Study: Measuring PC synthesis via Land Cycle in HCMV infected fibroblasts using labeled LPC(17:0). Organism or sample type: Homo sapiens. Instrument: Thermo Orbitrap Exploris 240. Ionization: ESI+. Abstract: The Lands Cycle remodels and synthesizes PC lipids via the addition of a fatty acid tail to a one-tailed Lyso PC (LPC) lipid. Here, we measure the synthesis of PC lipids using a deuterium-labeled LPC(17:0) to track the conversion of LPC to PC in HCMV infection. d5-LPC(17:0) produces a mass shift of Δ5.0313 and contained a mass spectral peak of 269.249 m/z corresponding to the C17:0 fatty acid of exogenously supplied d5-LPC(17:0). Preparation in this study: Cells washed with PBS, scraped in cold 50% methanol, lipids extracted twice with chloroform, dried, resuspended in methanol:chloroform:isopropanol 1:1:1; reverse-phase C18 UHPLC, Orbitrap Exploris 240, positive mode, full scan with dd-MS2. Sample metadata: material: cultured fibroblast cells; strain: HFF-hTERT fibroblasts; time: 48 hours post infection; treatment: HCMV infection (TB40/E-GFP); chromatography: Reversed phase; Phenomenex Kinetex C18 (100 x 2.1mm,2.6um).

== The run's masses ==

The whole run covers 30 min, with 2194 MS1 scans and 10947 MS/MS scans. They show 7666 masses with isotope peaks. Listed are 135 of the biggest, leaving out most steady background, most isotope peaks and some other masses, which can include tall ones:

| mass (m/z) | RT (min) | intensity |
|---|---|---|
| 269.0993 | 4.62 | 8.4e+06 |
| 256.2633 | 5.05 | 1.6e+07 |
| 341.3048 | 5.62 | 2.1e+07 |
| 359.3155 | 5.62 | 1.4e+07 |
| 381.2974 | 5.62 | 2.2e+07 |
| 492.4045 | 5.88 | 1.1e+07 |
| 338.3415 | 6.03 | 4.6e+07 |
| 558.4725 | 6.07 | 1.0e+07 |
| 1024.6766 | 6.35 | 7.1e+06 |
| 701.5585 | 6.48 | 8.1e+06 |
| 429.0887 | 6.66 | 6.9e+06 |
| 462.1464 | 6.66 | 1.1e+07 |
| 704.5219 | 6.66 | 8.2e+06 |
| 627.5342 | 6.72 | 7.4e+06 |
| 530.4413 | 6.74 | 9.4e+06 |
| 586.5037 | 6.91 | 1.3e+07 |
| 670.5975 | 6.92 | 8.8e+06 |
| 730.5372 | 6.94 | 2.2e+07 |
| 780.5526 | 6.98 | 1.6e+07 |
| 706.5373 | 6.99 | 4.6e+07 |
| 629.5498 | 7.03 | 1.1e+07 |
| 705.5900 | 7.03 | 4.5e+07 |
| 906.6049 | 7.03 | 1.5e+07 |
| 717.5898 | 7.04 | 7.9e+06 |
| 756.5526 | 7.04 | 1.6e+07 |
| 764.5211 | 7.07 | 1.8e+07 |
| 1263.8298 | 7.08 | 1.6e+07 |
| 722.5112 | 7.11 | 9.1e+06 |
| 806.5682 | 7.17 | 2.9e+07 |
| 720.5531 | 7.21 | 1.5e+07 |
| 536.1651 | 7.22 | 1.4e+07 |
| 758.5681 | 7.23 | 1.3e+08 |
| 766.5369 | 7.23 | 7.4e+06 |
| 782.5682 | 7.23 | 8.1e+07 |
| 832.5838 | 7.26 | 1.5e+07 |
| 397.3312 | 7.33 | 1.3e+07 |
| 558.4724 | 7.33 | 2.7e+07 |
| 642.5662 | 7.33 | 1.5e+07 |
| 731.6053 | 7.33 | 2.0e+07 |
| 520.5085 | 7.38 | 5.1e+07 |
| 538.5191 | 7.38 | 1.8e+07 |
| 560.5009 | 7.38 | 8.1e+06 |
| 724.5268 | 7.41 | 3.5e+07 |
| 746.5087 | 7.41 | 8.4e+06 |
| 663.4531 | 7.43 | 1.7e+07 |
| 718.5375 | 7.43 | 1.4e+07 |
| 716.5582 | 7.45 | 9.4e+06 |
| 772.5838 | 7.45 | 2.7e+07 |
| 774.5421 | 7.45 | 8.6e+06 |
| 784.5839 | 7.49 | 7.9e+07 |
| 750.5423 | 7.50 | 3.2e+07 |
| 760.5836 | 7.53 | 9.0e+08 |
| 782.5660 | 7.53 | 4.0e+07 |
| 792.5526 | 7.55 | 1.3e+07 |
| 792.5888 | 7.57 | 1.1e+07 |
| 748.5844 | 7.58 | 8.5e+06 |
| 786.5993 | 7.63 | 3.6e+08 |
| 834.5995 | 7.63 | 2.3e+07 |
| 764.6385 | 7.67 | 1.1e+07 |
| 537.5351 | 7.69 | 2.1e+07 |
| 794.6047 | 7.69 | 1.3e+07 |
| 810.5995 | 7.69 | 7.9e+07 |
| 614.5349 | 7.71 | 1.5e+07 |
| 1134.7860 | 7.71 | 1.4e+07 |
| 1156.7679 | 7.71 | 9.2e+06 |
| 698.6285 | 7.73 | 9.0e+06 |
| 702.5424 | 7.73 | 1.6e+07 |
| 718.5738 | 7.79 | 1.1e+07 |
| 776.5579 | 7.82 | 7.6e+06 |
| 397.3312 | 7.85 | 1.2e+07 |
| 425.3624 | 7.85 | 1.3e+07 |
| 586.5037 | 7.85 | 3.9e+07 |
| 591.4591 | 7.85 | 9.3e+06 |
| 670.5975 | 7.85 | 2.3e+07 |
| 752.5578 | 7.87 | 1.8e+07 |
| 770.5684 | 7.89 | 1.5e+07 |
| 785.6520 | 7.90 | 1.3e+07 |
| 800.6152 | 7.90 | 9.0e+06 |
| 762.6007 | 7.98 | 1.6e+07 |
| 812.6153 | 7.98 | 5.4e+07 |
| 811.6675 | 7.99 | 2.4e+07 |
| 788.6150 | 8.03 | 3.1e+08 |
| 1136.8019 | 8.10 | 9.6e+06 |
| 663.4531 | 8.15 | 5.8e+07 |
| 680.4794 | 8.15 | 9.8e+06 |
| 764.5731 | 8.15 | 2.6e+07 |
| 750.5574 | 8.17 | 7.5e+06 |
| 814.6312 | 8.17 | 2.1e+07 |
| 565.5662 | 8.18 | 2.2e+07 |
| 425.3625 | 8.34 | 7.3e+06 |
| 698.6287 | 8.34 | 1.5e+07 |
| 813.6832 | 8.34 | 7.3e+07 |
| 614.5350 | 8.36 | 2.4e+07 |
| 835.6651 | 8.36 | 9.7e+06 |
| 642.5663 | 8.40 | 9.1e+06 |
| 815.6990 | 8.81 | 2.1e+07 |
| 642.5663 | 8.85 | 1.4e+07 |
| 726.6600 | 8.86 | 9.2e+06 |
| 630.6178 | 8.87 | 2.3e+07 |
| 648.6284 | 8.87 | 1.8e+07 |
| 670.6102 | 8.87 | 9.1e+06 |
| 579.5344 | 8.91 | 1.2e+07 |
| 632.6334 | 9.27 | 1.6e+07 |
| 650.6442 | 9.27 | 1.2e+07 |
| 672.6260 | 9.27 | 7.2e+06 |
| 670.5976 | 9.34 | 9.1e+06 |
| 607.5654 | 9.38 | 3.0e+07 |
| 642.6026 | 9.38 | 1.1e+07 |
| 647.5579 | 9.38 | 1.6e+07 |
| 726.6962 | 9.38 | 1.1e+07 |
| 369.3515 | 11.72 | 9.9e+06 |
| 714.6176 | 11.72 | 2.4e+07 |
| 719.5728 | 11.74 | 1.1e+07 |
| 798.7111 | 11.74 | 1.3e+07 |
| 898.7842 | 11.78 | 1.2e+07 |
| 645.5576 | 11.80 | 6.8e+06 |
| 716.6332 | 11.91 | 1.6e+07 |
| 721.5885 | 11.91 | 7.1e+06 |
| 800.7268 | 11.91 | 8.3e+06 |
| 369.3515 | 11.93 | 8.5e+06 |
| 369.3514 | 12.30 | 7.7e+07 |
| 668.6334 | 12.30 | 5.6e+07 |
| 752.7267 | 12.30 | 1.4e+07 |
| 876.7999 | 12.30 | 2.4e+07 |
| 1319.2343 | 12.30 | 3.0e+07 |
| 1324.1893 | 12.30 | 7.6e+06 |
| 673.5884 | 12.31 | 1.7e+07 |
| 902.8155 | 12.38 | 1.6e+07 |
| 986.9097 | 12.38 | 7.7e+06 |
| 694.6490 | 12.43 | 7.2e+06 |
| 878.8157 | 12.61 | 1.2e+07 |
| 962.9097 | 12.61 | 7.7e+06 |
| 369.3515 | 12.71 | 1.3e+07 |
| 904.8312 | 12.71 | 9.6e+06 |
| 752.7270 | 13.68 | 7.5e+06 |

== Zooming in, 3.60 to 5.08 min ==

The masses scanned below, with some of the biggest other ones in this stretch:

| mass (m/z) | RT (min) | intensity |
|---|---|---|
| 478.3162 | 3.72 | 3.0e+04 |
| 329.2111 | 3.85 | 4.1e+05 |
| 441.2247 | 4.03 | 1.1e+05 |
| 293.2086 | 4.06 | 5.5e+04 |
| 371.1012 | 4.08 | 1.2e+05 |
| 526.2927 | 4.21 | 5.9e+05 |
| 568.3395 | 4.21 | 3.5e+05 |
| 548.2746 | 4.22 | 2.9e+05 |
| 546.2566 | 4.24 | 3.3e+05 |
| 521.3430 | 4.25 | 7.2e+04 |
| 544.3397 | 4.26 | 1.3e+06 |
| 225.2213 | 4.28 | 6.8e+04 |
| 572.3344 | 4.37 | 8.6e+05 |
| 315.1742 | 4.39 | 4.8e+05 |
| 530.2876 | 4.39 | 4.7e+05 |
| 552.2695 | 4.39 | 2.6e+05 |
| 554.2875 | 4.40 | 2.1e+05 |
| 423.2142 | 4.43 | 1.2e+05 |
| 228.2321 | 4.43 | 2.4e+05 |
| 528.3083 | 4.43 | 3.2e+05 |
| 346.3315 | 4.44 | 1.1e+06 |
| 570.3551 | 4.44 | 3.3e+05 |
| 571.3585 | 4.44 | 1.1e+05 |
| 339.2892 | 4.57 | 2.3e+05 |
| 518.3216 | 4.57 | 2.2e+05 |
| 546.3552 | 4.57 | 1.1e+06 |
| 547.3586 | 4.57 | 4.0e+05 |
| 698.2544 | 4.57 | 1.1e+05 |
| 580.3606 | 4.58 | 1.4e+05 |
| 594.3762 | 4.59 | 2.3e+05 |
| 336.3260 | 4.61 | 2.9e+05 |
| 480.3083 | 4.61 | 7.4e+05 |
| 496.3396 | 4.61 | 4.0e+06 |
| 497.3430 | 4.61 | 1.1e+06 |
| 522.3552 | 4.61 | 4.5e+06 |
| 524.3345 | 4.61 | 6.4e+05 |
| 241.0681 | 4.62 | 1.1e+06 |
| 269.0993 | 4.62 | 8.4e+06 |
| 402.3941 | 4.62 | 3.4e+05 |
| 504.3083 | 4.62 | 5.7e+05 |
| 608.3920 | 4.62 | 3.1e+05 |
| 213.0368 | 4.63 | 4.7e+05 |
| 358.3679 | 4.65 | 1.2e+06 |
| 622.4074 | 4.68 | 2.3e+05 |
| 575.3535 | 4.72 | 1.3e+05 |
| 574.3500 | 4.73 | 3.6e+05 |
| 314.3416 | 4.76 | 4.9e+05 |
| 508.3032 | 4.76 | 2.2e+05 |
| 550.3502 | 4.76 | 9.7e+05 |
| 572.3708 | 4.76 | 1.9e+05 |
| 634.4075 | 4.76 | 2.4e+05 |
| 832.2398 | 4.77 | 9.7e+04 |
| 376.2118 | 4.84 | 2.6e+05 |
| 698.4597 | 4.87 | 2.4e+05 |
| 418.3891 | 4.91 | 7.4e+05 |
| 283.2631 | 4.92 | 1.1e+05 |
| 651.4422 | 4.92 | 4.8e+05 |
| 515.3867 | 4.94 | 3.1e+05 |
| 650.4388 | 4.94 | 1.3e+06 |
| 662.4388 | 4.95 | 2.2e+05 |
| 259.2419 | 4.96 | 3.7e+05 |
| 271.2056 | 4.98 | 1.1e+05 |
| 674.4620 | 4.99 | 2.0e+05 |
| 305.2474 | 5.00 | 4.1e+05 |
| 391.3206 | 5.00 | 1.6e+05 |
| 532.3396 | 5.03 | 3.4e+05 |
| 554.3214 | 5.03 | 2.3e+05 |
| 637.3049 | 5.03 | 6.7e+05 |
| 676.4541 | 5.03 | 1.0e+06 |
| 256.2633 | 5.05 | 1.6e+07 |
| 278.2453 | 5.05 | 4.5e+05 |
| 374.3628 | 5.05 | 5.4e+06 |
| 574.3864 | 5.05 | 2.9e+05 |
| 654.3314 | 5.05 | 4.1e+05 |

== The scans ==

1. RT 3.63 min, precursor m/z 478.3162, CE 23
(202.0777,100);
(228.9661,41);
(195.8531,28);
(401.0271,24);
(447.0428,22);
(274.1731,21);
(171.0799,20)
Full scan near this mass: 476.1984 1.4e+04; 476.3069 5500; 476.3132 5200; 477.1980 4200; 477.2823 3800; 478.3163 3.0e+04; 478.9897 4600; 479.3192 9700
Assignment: Tentative composition C27H44NO6+. Much of the strong signal is not assigned to this ion.

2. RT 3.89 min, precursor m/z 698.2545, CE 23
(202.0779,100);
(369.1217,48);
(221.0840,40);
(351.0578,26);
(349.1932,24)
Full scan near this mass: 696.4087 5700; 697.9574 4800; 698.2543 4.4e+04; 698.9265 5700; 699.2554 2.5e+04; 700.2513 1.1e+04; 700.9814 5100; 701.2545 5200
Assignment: Ranked ion formulas (unconfirmed): C32H45NO14P+ 0.31.

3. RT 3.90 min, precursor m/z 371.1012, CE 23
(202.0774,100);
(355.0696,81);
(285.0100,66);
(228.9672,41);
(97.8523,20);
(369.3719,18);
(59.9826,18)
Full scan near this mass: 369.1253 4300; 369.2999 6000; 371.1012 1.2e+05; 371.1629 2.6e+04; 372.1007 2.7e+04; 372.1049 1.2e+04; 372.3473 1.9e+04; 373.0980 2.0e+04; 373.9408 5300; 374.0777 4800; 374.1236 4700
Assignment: Likely siloxane background ion. This scan alone may not settle the call. (p = 0.93)

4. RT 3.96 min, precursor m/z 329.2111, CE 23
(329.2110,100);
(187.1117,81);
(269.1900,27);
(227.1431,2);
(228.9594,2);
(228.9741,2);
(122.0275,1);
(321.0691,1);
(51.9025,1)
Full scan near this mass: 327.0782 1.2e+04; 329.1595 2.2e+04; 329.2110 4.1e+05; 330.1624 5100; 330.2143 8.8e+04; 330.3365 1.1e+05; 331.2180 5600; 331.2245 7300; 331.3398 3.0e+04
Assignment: C21H29O3+; most likely C21H28O3 as [M+H]+. No structure assigned. (p = 0.98). Likely class: Prenol lipids.
Ranked candidates for C21H28O3 [M+H]+:
methyl 7-oxodehydroabietate, COC(=O)C1(C)CCCC2(C)c3ccc(C(C)C)cc3C(=O)CC12, p=49%
COC(=O)C1(C)CCCC2(C)c3cc(O)c(C(C)C)cc3C=CC12, p=14%
C=C(C)c1cc(O)cc2c1CCC1C(C)(C(=O)OC)CCCC21C, p=6%
something else, p=31%
Assigned peaks:
m/z 187.1117 C13H15O+
m/z 269.1900 C19H25O+
m/z 329.2110 precursor

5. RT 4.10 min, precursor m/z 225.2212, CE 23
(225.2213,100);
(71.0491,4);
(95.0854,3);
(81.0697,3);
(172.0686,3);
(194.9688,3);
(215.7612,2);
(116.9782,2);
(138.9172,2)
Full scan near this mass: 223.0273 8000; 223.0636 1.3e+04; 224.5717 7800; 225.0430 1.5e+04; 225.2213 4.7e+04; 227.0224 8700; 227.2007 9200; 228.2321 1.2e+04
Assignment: Tentative composition C15H29O+.

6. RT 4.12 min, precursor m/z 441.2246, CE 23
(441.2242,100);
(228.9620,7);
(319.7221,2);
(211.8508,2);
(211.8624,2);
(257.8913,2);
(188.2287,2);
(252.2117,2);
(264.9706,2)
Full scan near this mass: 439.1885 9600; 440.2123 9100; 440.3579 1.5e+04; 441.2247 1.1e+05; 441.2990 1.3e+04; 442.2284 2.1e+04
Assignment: Tentative composition C24H34NaO6+. Another ion of the same compound would help confirm this.

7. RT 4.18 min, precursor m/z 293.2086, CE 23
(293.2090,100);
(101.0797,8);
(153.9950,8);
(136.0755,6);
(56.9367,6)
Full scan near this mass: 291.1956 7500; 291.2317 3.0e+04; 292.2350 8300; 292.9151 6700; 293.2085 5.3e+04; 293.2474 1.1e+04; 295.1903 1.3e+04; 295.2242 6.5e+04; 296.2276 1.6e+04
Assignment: Tentative composition C16H30NaO3+. Another ion of the same compound would help confirm this.

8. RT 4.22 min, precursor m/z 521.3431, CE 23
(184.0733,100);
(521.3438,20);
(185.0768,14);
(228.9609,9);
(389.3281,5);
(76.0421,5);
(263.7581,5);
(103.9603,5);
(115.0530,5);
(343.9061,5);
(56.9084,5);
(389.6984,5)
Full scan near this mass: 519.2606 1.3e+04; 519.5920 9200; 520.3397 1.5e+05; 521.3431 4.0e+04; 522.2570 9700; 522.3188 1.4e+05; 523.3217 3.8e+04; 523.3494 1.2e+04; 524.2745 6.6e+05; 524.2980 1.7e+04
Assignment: Tentatively the lipid LPC 18:2 (C26H50NO7P, [M+H]+). What was isolated is the M+1 isotope of that ion. (p = 0.59)

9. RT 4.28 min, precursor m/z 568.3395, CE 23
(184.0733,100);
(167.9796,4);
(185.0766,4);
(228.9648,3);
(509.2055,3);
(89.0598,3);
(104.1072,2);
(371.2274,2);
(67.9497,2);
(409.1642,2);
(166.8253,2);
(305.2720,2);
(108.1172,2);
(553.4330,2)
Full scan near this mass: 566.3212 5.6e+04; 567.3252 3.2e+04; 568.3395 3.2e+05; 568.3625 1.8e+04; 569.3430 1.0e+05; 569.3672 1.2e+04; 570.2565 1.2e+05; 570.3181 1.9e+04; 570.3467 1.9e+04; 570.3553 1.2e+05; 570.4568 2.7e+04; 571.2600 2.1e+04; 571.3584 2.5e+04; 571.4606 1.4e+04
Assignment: [M+H]+ of LPC 22:6, C30H50NO7P (rule-based lipid annotation). Double-bond position and branching are not determined.
Assigned peaks:
m/z 184.0733 C5H15NO4P+

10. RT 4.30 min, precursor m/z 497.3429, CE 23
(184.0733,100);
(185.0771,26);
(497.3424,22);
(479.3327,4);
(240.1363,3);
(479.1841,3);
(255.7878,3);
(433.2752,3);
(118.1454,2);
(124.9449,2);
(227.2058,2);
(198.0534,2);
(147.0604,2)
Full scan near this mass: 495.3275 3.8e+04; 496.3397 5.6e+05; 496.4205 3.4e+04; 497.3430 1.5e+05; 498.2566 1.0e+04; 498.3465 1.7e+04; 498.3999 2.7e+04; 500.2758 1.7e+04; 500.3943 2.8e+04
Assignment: Tentative composition C24H51NO7P+. What was isolated is the M+1 isotope of that ion. (p = 0.86)

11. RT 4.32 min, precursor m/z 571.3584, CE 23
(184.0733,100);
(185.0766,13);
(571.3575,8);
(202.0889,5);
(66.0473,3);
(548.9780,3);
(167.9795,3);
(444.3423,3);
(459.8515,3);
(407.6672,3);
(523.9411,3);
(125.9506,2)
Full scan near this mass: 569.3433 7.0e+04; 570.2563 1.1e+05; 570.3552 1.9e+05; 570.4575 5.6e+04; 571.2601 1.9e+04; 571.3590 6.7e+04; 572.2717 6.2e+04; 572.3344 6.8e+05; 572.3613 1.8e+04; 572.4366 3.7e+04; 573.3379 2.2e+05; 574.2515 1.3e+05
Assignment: Likely the lipid LPC 22:5 (C30H52NO7P, [M+H]+). What was isolated is the M+1 isotope of that ion. (p = 0.79)

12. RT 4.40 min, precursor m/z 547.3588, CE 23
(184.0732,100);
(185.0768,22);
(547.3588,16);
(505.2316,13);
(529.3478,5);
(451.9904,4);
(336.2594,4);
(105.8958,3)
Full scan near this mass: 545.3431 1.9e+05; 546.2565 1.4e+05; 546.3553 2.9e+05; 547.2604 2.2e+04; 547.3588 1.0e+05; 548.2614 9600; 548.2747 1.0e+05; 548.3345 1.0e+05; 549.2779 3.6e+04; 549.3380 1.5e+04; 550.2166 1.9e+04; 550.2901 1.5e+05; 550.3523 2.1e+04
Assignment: Tentatively the lipid LPC 20:3 (C28H52NO7P, [M+H]+). What was isolated is the M+1 isotope of that ion. (p = 0.61)

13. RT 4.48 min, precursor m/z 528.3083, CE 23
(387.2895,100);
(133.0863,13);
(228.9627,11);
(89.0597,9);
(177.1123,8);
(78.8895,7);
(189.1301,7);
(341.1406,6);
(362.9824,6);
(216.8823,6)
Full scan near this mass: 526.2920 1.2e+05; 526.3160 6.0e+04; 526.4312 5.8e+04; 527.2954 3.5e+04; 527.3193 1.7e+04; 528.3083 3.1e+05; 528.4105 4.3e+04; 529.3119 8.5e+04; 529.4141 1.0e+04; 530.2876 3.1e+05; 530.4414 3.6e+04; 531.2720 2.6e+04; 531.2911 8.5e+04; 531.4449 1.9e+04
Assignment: Level 3: LPE 22:5 | C27H46NO7P | [M+H]+.
Assigned peaks:
m/z 387.2895 C25H39O3+

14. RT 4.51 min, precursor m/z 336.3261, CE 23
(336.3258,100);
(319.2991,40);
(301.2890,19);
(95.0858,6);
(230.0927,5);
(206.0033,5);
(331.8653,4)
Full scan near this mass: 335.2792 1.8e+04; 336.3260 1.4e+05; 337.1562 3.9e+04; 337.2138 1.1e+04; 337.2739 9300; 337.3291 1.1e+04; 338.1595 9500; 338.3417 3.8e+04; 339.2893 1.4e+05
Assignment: Composition C22H42NO+; not identified further. (p = 0.99).
Assigned peaks:
m/z 95.0858 C7H11+
m/z 301.2890 C22H37+
m/z 319.2991 C22H39O+
m/z 336.3258 precursor

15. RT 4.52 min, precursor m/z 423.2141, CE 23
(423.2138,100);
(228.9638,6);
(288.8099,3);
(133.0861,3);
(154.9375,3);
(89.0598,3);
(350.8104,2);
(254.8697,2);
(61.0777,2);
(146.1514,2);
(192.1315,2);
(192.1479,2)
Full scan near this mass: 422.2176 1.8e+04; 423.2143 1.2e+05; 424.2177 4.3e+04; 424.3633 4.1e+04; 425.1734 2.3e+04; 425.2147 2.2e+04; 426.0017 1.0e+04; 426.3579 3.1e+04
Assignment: Tentative composition C24H32NaO5+. Another ion of the same compound would help confirm this.

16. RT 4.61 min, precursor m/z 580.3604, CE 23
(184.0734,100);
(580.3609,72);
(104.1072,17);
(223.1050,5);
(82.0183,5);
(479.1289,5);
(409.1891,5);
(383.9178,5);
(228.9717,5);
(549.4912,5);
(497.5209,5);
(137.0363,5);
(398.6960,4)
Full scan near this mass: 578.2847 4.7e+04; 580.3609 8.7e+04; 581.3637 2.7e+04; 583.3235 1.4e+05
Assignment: Tentative composition C28H55NO9P+. This scan alone may not settle the call. (p = 0.79).
Assigned peaks:
m/z 104.1072 C5H14NO+
m/z 137.0363 C4H10O3P+
m/z 184.0734 C5H15NO4P+
m/z 580.3609 precursor

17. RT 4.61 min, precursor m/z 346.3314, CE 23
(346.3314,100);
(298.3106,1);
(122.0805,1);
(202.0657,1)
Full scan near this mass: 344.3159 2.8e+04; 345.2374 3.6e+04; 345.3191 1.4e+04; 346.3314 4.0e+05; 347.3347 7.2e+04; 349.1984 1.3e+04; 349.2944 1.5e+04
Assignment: Composition C20H44NO3+; not identified further. (p = 0.99).
Ranked candidates for C20H40O3 [M+NH4]+:
Glycol stearate, CCCCCCCCCCCCCCCCCC(=O)OCCO, p=14%
something else, p=86%
Assigned peaks:
m/z 122.0805 C4H12NO3+
m/z 298.3106 C19H40NO+
m/z 346.3314 precursor

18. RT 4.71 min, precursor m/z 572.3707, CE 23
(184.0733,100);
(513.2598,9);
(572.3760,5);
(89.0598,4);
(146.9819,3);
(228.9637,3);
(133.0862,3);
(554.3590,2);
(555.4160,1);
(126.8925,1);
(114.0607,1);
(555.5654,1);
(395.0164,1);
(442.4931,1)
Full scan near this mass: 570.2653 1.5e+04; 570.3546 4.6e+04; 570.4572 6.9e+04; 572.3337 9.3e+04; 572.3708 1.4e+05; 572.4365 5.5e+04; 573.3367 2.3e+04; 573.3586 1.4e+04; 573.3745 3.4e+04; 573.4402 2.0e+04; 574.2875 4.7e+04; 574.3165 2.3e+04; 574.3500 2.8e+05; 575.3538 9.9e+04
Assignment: Likely the lipid LPC 22:4 (C30H54NO7P, [M+H]+). (p = 0.81) The spectrum may be mixed.
Assigned peaks:
m/z 184.0733 C5H15NO4P+
m/z 572.3760 precursor

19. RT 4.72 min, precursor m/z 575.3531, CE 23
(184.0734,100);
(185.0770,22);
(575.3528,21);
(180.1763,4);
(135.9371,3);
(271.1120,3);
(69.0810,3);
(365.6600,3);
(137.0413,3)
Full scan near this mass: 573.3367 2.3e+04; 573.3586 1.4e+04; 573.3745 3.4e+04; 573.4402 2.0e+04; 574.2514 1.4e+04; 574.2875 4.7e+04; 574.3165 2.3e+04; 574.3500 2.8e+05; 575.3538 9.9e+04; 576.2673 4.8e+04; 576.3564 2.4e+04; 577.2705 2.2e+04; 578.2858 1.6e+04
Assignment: Tentative composition C29H53NO8P+.

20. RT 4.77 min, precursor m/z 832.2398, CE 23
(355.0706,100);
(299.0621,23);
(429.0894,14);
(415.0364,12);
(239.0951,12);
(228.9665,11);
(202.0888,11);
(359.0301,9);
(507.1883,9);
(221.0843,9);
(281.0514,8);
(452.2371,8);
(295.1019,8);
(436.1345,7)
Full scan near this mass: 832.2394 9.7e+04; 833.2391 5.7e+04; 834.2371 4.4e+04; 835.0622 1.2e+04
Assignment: Likely siloxane background ion. (p = 0.95)

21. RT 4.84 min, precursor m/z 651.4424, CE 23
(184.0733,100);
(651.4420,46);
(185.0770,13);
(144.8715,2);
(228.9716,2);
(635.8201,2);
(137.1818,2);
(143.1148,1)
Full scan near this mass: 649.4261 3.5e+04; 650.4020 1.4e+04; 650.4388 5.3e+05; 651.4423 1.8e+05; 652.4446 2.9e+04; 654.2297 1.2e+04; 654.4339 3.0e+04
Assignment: Composition C33H65NO9P+; not identified further. (p = 0.98) Likely class: Glycerophospholipids. What was isolated is the M+1 isotope of that ion.

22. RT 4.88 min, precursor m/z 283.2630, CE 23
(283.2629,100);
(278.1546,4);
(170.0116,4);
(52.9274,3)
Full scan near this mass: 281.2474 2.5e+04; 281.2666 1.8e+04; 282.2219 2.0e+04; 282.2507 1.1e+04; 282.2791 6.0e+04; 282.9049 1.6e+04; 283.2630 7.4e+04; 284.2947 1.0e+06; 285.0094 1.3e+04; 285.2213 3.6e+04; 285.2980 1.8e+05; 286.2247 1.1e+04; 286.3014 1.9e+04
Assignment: Tentative composition C18H35O2+.

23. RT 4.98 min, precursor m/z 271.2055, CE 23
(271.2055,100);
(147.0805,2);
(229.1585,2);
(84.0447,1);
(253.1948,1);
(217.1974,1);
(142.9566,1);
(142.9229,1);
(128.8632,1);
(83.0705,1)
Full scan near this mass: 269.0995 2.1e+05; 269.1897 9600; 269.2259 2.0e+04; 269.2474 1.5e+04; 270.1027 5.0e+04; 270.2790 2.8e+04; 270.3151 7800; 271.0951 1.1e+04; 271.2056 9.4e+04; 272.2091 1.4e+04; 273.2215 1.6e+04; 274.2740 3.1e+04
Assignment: Composition C19H27O+; not identified further. This scan alone may not settle the call.

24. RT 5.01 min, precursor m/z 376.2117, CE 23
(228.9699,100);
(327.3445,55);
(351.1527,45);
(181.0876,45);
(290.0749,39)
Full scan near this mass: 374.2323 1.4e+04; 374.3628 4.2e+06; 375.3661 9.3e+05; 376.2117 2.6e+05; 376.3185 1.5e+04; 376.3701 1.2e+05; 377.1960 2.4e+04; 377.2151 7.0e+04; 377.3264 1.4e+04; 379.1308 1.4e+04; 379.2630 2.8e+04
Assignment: Tentative composition C21H30NO5+. This scan alone may not settle the call.

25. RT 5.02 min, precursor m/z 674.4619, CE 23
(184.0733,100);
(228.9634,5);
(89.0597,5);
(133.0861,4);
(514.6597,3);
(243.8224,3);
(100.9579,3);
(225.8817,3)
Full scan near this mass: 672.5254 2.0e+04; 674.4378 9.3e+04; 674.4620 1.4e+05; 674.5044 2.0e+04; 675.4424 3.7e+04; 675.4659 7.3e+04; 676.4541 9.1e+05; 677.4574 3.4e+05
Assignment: Ranked ion formulas (unconfirmed): C39H64NO8+ 0.48.

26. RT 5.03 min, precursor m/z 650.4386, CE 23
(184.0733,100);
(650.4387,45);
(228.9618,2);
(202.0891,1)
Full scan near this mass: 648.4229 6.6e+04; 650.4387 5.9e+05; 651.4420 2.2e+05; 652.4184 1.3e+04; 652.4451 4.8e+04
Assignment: C33H65NO9P+; most likely C33H64NO9P as [M+H]+. No structure assigned. (p = 0.84). Likely class: Glycerophospholipids.
Assigned peaks:
m/z 184.0733 C5H15NO4P+
m/z 650.4387 precursor

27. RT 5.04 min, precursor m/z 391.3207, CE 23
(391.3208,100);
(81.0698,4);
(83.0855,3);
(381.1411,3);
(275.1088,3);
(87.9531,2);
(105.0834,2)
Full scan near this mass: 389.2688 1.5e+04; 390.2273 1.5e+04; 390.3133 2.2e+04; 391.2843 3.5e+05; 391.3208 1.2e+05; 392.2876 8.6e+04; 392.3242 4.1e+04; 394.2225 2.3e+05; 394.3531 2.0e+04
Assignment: Tentative composition C25H43O3+. This scan alone may not settle the call. The spectrum may be mixed.

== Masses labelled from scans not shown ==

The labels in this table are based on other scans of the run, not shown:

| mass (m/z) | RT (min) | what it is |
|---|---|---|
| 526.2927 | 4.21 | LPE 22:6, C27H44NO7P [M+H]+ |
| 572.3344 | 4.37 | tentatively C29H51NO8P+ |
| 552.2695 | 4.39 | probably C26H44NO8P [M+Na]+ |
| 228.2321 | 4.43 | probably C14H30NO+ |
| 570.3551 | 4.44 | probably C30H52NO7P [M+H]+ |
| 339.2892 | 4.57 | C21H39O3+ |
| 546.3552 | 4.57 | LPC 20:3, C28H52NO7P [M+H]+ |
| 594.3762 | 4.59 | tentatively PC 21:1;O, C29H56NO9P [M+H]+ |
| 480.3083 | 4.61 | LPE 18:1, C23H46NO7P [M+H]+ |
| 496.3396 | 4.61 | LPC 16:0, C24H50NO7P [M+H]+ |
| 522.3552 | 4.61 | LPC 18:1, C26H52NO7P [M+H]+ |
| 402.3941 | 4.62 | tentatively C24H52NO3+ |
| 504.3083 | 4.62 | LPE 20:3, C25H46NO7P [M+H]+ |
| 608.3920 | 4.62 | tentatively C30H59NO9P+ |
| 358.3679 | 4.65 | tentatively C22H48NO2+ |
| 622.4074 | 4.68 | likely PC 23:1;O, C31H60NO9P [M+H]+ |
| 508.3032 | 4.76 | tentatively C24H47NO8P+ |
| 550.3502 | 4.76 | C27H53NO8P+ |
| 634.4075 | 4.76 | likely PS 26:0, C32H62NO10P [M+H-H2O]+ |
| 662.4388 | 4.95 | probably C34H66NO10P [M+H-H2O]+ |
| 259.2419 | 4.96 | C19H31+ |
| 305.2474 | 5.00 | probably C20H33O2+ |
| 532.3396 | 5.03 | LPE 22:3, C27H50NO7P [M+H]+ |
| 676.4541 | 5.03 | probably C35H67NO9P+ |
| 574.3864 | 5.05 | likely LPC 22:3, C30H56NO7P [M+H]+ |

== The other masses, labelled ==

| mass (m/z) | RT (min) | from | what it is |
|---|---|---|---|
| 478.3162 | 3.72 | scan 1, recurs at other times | tentatively C27H44NO6+ (the spectrum may be mixed) (perhaps background, or a peak's tail) |
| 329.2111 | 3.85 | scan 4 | probably C21H28O3 [M+H]+ |
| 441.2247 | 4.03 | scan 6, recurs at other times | tentatively C24H34NaO6+ (perhaps background, or a peak's tail) |
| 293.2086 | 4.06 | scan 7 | tentatively C16H30NaO3+ |
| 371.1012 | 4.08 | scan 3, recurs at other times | probably a siloxane background ion (perhaps background, or a peak's tail) |
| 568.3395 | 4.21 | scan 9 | LPC 22:6, C30H50NO7P [M+H]+ |
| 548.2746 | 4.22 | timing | probably [M+Na]+ of the molecule that gives 526.2927 (LPE 22:6) |
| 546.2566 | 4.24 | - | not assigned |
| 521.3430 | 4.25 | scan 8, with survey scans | probably an isotope peak of 520.3397 |
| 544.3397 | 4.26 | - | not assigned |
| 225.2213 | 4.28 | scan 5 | tentatively C15H29O+ |
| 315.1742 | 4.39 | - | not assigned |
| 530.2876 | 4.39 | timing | probably [M+H]+ of the molecule that gives 552.2695 (C26H44NO8P) |
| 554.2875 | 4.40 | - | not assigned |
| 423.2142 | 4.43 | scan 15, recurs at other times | tentatively C24H32NaO5+ (perhaps background, or a peak's tail) |
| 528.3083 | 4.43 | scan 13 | LPE 22:5, C27H46NO7P [M+H]+ |
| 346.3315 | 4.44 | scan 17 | C20H44NO3+ |
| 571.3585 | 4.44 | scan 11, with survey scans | probably an isotope peak of 570.3551 |
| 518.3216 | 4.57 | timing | probably [M+Na]+ of the molecule that gives 496.3396 (LPC 16:0) |
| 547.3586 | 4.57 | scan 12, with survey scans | probably an isotope peak of 546.3552 |
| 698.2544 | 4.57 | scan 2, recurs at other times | not assigned (perhaps background, or a peak's tail) |
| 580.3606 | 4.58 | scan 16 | tentatively C28H55NO9P+ |
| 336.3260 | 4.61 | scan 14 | C22H42NO+ |
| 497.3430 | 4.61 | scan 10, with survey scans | probably an isotope peak of 496.3396 |
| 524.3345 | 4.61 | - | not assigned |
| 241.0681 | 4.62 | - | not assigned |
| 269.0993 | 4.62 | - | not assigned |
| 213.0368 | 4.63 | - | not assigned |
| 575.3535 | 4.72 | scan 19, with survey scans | probably an isotope peak of 574.3500 |
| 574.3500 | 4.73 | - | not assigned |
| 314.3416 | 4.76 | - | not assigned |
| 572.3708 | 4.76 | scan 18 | likely LPC 22:4, C30H54NO7P [M+H]+ (the spectrum may be mixed) |
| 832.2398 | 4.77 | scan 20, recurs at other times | probably a siloxane background ion (perhaps background, or a peak's tail) |
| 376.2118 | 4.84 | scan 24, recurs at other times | tentatively C21H30NO5+ (perhaps background, or a peak's tail) |
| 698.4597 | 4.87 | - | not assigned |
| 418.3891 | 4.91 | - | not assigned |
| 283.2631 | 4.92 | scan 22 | tentatively C18H35O2+ |
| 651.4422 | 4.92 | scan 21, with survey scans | probably an isotope peak of 650.4388 |
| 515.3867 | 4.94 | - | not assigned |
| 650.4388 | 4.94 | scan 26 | probably C33H64NO9P [M+H]+ |
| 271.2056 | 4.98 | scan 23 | probably C19H27O+ |
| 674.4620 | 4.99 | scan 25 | not assigned |
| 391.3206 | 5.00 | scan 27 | tentatively C25H43O3+ (the spectrum may be mixed) |
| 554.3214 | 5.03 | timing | probably [M+Na]+ of the molecule that gives 532.3396 (LPE 22:3) |
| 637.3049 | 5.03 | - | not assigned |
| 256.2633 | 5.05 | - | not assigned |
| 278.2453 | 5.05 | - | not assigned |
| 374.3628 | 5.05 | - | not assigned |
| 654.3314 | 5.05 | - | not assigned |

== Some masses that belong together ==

- At 4.21 min, 2 masses probably come from one molecule, LPE 22:6 (C27H44NO7P): 526.2927 [M+H]+ and 548.2746 [M+Na]+.
- At 4.39 min, 2 masses probably come from one molecule, C26H44NO8P: 552.2695 [M+Na]+ and 530.2876 [M+H]+.
- At 4.61 min, 2 masses probably come from one molecule, LPC 16:0 (C24H50NO7P): 496.3396 [M+H]+ and 518.3216 [M+Na]+.
- At 5.03 min, 2 masses probably come from one molecule, LPE 22:3 (C27H50NO7P): 532.3396 [M+H]+ and 554.3214 [M+Na]+.